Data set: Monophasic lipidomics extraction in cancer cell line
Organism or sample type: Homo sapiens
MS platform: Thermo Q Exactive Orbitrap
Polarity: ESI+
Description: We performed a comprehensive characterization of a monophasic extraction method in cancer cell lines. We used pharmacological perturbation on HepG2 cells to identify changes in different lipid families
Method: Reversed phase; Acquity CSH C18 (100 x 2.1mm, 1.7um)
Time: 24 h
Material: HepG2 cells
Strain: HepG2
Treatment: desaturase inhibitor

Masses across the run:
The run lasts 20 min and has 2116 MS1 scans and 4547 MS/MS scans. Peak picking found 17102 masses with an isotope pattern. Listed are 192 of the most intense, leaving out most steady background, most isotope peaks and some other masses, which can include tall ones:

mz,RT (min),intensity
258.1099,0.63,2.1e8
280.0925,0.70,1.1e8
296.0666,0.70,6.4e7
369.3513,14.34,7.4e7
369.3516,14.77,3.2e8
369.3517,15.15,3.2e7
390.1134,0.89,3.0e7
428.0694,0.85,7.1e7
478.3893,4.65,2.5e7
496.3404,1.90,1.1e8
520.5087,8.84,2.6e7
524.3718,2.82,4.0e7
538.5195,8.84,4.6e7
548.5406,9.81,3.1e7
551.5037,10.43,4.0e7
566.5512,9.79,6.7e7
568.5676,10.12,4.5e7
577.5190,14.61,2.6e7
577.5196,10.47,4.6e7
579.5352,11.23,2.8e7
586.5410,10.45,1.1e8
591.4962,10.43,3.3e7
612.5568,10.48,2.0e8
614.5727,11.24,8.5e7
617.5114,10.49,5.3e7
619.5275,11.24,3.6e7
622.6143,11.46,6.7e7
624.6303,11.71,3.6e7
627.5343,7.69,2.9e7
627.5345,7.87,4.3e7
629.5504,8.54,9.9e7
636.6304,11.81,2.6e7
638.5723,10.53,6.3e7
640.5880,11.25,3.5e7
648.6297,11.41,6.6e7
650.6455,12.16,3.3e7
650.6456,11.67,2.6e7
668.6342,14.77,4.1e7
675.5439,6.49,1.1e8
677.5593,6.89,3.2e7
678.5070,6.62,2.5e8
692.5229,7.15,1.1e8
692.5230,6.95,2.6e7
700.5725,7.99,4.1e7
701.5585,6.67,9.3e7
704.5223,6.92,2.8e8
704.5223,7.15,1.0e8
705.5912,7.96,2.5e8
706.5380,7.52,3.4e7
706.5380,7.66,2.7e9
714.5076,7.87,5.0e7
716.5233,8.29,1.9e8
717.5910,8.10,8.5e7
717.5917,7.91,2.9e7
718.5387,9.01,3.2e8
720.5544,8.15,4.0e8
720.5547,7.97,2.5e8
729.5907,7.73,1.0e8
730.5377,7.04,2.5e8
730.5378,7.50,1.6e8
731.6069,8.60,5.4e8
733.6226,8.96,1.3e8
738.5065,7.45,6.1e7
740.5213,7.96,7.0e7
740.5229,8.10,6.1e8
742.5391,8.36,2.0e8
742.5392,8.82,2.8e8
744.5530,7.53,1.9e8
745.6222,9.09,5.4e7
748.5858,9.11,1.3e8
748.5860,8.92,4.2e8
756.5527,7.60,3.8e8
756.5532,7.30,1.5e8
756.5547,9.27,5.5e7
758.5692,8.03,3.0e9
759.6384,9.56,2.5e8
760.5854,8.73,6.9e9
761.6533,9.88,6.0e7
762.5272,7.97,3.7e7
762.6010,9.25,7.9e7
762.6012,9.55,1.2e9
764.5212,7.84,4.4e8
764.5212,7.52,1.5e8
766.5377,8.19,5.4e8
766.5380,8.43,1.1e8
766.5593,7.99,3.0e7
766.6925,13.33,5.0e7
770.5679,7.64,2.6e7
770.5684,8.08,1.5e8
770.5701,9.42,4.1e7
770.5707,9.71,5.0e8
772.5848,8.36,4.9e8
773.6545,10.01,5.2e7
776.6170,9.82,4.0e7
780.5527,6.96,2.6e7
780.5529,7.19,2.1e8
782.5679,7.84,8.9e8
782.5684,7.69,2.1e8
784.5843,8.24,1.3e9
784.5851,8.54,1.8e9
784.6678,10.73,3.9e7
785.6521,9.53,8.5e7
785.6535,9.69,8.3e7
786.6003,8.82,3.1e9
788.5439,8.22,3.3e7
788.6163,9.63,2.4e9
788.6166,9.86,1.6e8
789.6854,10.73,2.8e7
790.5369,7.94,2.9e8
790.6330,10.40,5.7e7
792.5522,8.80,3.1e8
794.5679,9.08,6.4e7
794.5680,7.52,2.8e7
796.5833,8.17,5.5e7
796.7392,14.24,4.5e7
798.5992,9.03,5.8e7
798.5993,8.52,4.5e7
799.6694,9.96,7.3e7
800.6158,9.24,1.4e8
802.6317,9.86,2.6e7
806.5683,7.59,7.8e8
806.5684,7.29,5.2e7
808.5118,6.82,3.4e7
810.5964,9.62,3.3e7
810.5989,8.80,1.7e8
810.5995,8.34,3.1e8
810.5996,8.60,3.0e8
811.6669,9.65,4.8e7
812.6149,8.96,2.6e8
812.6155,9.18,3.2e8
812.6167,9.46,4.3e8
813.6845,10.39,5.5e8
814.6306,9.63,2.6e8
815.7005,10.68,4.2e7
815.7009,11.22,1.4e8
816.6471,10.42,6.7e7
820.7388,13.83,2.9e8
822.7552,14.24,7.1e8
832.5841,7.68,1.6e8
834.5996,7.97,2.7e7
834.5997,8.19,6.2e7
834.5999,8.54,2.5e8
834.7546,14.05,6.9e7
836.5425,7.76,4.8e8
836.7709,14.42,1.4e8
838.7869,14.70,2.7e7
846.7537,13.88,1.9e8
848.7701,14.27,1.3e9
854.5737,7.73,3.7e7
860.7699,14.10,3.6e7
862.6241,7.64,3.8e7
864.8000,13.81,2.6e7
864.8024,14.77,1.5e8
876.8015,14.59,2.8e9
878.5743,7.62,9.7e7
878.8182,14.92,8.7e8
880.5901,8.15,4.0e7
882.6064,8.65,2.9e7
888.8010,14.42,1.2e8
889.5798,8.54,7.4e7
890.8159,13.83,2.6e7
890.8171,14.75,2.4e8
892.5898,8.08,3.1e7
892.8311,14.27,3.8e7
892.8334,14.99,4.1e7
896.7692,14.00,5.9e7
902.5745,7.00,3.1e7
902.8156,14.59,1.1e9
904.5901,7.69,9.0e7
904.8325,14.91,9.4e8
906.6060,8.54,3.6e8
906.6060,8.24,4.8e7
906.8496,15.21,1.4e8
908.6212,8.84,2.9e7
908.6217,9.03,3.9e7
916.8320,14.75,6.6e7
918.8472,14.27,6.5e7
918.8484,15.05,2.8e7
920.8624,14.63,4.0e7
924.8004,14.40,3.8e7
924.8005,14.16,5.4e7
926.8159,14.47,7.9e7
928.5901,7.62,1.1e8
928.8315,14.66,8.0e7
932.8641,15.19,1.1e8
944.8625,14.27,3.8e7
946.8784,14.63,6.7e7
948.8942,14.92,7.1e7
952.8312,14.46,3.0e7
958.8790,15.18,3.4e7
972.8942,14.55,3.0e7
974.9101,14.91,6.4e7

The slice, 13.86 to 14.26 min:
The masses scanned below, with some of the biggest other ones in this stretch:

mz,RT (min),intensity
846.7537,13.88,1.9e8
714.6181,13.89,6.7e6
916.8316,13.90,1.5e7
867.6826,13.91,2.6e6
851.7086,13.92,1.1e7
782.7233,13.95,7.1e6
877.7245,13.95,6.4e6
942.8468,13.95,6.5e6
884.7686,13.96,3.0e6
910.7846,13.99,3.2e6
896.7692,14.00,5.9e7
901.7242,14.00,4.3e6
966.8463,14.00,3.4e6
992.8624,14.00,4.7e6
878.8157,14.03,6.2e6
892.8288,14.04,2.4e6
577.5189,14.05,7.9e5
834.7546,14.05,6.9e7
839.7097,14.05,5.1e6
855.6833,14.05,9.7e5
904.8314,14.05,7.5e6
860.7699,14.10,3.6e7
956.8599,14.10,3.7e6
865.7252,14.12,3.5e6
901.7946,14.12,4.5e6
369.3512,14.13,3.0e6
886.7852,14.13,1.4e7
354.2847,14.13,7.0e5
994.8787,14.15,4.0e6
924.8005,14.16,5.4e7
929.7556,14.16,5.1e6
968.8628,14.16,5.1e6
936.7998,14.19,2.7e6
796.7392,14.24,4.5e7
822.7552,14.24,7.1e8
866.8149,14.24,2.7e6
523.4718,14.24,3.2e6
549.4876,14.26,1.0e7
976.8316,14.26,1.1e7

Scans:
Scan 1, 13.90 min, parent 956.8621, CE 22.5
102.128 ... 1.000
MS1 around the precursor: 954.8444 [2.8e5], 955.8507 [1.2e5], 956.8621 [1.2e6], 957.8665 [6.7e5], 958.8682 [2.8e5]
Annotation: Best ion formula, uncertain: C61H114NO6+.

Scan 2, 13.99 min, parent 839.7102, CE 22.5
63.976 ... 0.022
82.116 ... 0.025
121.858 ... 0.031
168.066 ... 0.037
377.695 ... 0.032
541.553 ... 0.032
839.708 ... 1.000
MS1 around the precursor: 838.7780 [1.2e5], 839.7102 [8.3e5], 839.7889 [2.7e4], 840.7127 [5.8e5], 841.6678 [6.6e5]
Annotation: The ion is C52H96NaO6+. This ion alone may not settle the call.

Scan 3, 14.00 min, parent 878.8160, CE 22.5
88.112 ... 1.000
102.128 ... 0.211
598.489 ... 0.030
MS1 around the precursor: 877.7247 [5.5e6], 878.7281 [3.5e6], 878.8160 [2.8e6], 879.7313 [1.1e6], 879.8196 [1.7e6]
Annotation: Best ion formula, uncertain: C55H108NO6+. The spectrum may be mixed.

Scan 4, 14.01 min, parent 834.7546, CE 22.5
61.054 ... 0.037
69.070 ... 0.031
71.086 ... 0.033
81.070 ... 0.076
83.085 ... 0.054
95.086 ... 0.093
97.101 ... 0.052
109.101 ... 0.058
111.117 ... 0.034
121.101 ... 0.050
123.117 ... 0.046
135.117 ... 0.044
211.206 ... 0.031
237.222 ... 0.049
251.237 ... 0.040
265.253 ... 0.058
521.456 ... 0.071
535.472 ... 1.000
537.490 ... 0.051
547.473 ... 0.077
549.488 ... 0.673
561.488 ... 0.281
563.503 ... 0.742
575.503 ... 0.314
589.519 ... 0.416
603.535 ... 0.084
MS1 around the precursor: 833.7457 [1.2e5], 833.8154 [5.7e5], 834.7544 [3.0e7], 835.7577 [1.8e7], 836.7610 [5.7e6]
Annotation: Comes out with scan 2, and together they fit one molecule, C52H96O6, as [M+Na]+ there and [M+NH4]+ here. [M+NH4]+ of TG 49:2, C52H96O6 (rule-based lipid annotation). Only the total of carbons and double bonds is known.
Assigned peaks:
- 81.070: C6H9+
- 83.085: C6H11+
- 95.086: C7H11+
- 97.101: C7H13+
- 109.101: C8H13+
- 121.101: C9H13+
- 123.117: C9H15+
- 135.117: C10H15+
- 237.222: C16H29O+
- 265.253: C18H33O+
- 521.456: C33H61O4+
- 535.472: C34H63O4+
- 537.490: C34H65O4+
- 547.473: C35H63O4+
- 549.488: C35H65O4+
- 561.488: C36H65O4+
- 563.503: C36H67O4+
- 575.503: C37H67O4+
- 589.519: C38H69O4+
- 603.535: C39H71O4+

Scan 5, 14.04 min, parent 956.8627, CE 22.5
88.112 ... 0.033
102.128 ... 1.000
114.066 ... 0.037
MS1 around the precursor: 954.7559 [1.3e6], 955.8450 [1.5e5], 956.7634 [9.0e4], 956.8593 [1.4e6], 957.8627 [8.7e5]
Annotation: Best ion formula, uncertain: C61H114NO6+.

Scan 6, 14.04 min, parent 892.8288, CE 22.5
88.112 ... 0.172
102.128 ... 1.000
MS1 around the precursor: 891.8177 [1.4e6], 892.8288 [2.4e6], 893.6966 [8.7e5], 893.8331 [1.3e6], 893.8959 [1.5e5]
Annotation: Best ion formula, uncertain: C56H110NO6+.

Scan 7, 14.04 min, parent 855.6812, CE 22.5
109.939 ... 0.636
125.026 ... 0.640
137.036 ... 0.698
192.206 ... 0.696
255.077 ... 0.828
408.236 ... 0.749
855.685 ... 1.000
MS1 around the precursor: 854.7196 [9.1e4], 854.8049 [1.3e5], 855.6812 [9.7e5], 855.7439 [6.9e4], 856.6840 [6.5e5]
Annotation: Appears at about the same time as scan 4, and the two masses fit one molecule, C52H96O6, as [M+NH4]+ there and [M+K]+ here. So this ion is probably C52H96KO6+.

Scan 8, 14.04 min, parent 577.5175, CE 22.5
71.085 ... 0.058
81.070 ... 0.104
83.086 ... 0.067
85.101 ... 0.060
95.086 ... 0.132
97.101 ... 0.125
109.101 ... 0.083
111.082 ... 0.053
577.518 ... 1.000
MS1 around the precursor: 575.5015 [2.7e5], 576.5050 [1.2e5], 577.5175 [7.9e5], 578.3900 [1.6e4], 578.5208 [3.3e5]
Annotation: C37H69O4+; most likely C37H70O5 as [M+H-H2O]+. No structure assigned. Class: Glycerolipids. A better scan would help confirm this.
Assigned peaks:
- 71.085: C5H11+
- 81.070: C6H9+
- 83.086: C6H11+
- 85.101: C6H13+
- 95.086: C7H11+
- 97.101: C7H13+
- 109.101: C8H13+
- 577.518: C37H69O4+ precursor

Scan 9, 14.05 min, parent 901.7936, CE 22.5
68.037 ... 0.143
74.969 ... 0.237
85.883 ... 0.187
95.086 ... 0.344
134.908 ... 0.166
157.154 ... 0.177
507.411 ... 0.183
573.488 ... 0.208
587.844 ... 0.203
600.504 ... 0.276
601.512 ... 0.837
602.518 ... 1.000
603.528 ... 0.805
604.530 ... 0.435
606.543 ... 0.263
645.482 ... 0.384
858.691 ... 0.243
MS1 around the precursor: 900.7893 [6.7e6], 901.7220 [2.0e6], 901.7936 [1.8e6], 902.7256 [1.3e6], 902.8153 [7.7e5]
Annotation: Best ion formula, uncertain: C56H105N2O6+. This ion alone may not settle the call. The spectrum may be mixed.
Assigned peaks:
- 95.086: C7H11+
- 573.488: C37H65O4+
- 601.512: C34H69N2O6+
- 602.518: C38H68NO4+
- 603.528: C34H71N2O6+
- 604.530: C38H70NO4+
- 606.543: C38H72NO4+

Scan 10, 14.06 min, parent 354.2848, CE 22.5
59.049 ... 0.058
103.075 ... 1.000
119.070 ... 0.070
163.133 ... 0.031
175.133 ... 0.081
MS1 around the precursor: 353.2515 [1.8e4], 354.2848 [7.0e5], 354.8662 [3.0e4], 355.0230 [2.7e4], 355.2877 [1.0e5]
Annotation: C17H40NO6+; most likely C17H36O6 as [M+NH4]+. No structure assigned.
Ranked candidates for C17H36O6 [M+NH4]+:
- CCCCOCCOCCOCOCCOCCOCCCC (0.24)
- other (0.76)
Assigned peaks:
- 59.049: C3H7O+
- 103.075: C5H11O2+
- 119.070: C5H11O3+
- 175.133: C9H19O3+

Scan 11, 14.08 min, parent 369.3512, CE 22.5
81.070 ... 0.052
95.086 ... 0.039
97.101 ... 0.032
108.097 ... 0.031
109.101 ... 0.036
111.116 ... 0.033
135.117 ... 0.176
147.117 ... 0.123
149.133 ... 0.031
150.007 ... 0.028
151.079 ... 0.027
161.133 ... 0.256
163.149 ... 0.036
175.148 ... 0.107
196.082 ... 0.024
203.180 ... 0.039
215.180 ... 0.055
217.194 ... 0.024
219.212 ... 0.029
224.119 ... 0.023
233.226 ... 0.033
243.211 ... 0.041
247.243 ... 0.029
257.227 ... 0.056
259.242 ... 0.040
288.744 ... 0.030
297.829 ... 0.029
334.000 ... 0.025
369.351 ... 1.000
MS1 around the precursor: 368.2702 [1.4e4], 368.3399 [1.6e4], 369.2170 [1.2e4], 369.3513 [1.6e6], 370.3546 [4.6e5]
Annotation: The ion is C27H45+.
Assigned peaks:
- 81.070: C6H9+
- 95.086: C7H11+
- 97.101: C7H13+
- 109.101: C8H13+
- 111.116: C8H15+
- 135.117: C10H15+
- 147.117: C11H15+
- 149.133: C11H17+
- 161.133: C12H17+
- 163.149: C12H19+
- 175.148: C13H19+
- 203.180: C15H23+
- 215.180: C16H23+
- 217.194: C16H25+
- 233.226: C17H29+
- 243.211: C18H27+
- 247.243: C18H31+
- 257.227: C19H29+
- 259.242: C19H31+
- 369.351: C27H45+ precursor

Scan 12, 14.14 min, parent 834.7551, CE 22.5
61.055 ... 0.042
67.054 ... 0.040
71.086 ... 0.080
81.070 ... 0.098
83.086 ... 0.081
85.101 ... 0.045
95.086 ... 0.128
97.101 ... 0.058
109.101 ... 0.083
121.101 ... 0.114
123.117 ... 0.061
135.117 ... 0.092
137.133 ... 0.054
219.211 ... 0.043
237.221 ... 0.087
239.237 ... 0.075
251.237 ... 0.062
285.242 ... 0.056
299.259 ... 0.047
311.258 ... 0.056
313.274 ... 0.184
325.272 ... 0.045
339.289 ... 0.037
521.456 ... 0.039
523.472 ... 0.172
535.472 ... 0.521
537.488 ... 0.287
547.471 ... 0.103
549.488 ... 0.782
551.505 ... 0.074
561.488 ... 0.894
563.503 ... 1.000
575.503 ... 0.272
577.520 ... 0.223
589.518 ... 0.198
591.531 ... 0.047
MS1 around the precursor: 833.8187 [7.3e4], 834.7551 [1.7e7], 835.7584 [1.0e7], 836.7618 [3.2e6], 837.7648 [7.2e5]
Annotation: Appears at about the same time as scan 2, and the two masses fit one molecule, C52H96O6, as [M+Na]+ there and [M+NH4]+ here. Lipid: TG 49:2 (C52H96O6, [M+NH4]+).
Assigned peaks:
- 67.054: C5H7+
- 71.086: C5H11+
- 81.070: C6H9+
- 83.086: C6H11+
- 85.101: C6H13+
- 95.086: C7H11+
- 97.101: C7H13+
- 109.101: C8H13+
- 121.101: C9H13+
- 123.117: C9H15+
- 135.117: C10H15+
- 137.133: C10H17+
- 219.211: C16H27+
- 237.221: C16H29O+
- 239.237: C16H31O+
- 251.237: C17H31O+
- 285.242: C17H33O3+
- 299.259: C18H35O3+
- 311.258: C19H35O3+
- 313.274: C19H37O3+
- 325.272: C20H37O3+
- 523.472: C33H63O4+
- 535.472: C34H63O4+
- 537.488: C34H65O4+
- 547.471: C35H63O4+
- 549.488: C35H65O4+
- 551.505: C35H67O4+
- 561.488: C36H65O4+
- 563.503: C36H67O4+
- 575.503: C37H67O4+
- 577.520: C37H69O4+
- 589.518: C38H69O4+
- 591.531: C38H71O4+

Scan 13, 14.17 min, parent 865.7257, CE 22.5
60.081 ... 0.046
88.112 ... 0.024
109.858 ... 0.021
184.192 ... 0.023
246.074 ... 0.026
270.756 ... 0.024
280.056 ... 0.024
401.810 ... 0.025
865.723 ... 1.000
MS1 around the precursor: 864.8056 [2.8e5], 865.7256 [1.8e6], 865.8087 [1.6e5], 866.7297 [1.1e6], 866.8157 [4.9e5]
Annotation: The ion is C54H98NaO6+. This ion alone may not settle the call.

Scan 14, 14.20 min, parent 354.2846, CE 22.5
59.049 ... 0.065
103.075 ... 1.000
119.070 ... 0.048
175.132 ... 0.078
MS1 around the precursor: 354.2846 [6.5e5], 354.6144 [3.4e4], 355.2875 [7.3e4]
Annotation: C17H40NO6+; most likely C17H36O6 as [M+NH4]+. No structure assigned.
Ranked candidates for C17H36O6 [M+NH4]+:
- CCCCOCCOCCOCOCCOCCOCCCC (0.24)
- other (0.76)
Assigned peaks:
- 59.049: C3H7O+
- 103.075: C5H11O2+
- 119.070: C5H11O3+
- 175.132: C9H19O3+

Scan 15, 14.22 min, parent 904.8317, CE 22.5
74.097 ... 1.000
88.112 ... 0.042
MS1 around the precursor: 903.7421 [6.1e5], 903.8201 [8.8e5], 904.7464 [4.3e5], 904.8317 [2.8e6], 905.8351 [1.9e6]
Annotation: The ion is C57H110NO6+. Class: Glycerolipids.

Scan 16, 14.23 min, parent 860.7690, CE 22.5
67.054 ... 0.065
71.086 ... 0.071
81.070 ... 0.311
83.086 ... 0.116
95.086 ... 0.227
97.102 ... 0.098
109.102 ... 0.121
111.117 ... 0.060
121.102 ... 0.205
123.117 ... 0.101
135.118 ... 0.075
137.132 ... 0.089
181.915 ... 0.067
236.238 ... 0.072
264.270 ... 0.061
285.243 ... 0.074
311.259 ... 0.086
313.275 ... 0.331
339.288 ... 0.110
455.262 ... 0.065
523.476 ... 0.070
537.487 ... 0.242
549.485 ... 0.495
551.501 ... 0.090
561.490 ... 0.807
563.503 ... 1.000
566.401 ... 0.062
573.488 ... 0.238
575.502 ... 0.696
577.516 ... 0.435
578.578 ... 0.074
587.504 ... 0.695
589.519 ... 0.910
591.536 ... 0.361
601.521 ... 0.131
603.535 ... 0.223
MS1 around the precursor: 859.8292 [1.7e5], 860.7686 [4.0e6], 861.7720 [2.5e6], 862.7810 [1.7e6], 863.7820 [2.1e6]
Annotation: Level 3: TG 51:3 | C54H98O6 | [M+NH4]+.
Assigned peaks:
- 67.054: C5H7+
- 71.086: C5H11+
- 81.070: C6H9+
- 83.086: C6H11+
- 95.086: C7H11+
- 97.102: C7H13+
- 109.102: C8H13+
- 111.117: C8H15+
- 121.102: C9H13+
- 123.117: C9H15+
- 135.118: C10H15+
- 137.132: C10H17+
- 236.238: C16H30N+
- 285.243: C17H33O3+
- 311.259: C19H35O3+
- 313.275: C19H37O3+
- 339.288: C21H39O3+
- 537.487: C34H65O4+
- 549.485: C35H65O4+
- 551.501: C35H67O4+
- 561.490: C36H65O4+
- 563.503: C36H67O4+
- 573.488: C37H65O4+
- 575.502: C37H67O4+
- 577.516: C37H69O4+
- 587.504: C38H67O4+
- 589.519: C38H69O4+
- 591.536: C38H71O4+
- 601.521: C39H69O4+
- 603.535: C39H71O4+

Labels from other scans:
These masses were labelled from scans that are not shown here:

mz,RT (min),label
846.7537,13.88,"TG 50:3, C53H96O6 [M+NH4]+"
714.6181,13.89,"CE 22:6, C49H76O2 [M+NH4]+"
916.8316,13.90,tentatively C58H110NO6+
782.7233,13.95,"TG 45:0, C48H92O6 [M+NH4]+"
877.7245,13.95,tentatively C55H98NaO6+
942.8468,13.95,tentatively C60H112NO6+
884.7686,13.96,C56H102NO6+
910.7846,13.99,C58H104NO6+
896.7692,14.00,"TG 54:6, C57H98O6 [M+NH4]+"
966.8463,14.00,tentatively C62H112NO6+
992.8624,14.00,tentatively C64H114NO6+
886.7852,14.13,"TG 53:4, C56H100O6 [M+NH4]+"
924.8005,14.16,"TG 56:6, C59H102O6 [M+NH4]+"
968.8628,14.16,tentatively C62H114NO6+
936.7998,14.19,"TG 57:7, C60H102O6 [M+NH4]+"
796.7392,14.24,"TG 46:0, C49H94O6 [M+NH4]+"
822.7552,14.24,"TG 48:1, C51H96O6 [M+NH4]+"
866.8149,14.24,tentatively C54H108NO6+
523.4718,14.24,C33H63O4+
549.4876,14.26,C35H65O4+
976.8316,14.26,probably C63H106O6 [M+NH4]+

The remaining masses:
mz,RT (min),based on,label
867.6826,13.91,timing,probably [M+K]+ of the molecule that gives 846.7537 (TG 50:3)
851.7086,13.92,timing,probably [M+Na]+ of the molecule that gives 846.7537 (TG 50:3)
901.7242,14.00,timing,probably [M+Na]+ of the molecule that gives 896.7692 (TG 54:6)
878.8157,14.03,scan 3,tentatively C55H108NO6+ (the spectrum may be mixed)
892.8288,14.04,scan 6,tentatively C56H110NO6+
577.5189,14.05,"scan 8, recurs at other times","probably C37H70O5 [M+H-H2O]+ (perhaps background, or a peak's tail)"
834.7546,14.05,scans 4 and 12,"TG 49:2, C52H96O6 [M+NH4]+"
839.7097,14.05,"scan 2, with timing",probably [M+Na]+ of the molecule that gives 834.7546 (TG 49:2)
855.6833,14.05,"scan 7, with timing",probably [M+K]+ of the molecule that gives 834.7546 (TG 49:2)
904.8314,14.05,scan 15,C57H110NO6+
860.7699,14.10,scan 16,"TG 51:3, C54H98O6 [M+NH4]+"
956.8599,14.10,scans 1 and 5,tentatively C61H114NO6+
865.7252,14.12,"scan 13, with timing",probably [M+Na]+ of the molecule that gives 860.7699 (TG 51:3)
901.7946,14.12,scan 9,tentatively C56H105N2O6+ (the spectrum may be mixed)
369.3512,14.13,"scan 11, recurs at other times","C27H45+ (perhaps background, or a peak's tail)"
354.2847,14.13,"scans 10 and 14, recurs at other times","probably C17H36O6 [M+NH4]+ (perhaps background, or a peak's tail)"
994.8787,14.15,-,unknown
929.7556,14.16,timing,probably [M+Na]+ of the molecule that gives 924.8005 (TG 56:6)

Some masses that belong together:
- At 13.88 min, 3 masses probably come from one molecule, TG 50:3 (C53H96O6): 846.7537 [M+NH4]+, 851.7086 [M+Na]+ and 867.6826 [M+K]+.
- At 14.00 min, 2 masses probably come from one molecule, TG 54:6 (C57H98O6): 896.7692 [M+NH4]+ and 901.7242 [M+Na]+.
- At 14.05 min, 3 masses probably come from one molecule, TG 49:2 (C52H96O6): 834.7546 [M+NH4]+, 839.7097 [M+Na]+ and 855.6833 [M+K]+.
- At 14.10 min, 2 masses probably come from one molecule, TG 51:3 (C54H98O6): 860.7699 [M+NH4]+ and 865.7252 [M+Na]+.
- At 14.16 min, 2 masses probably come from one molecule, TG 56:6 (C59H102O6): 924.8005 [M+NH4]+ and 929.7556 [M+Na]+.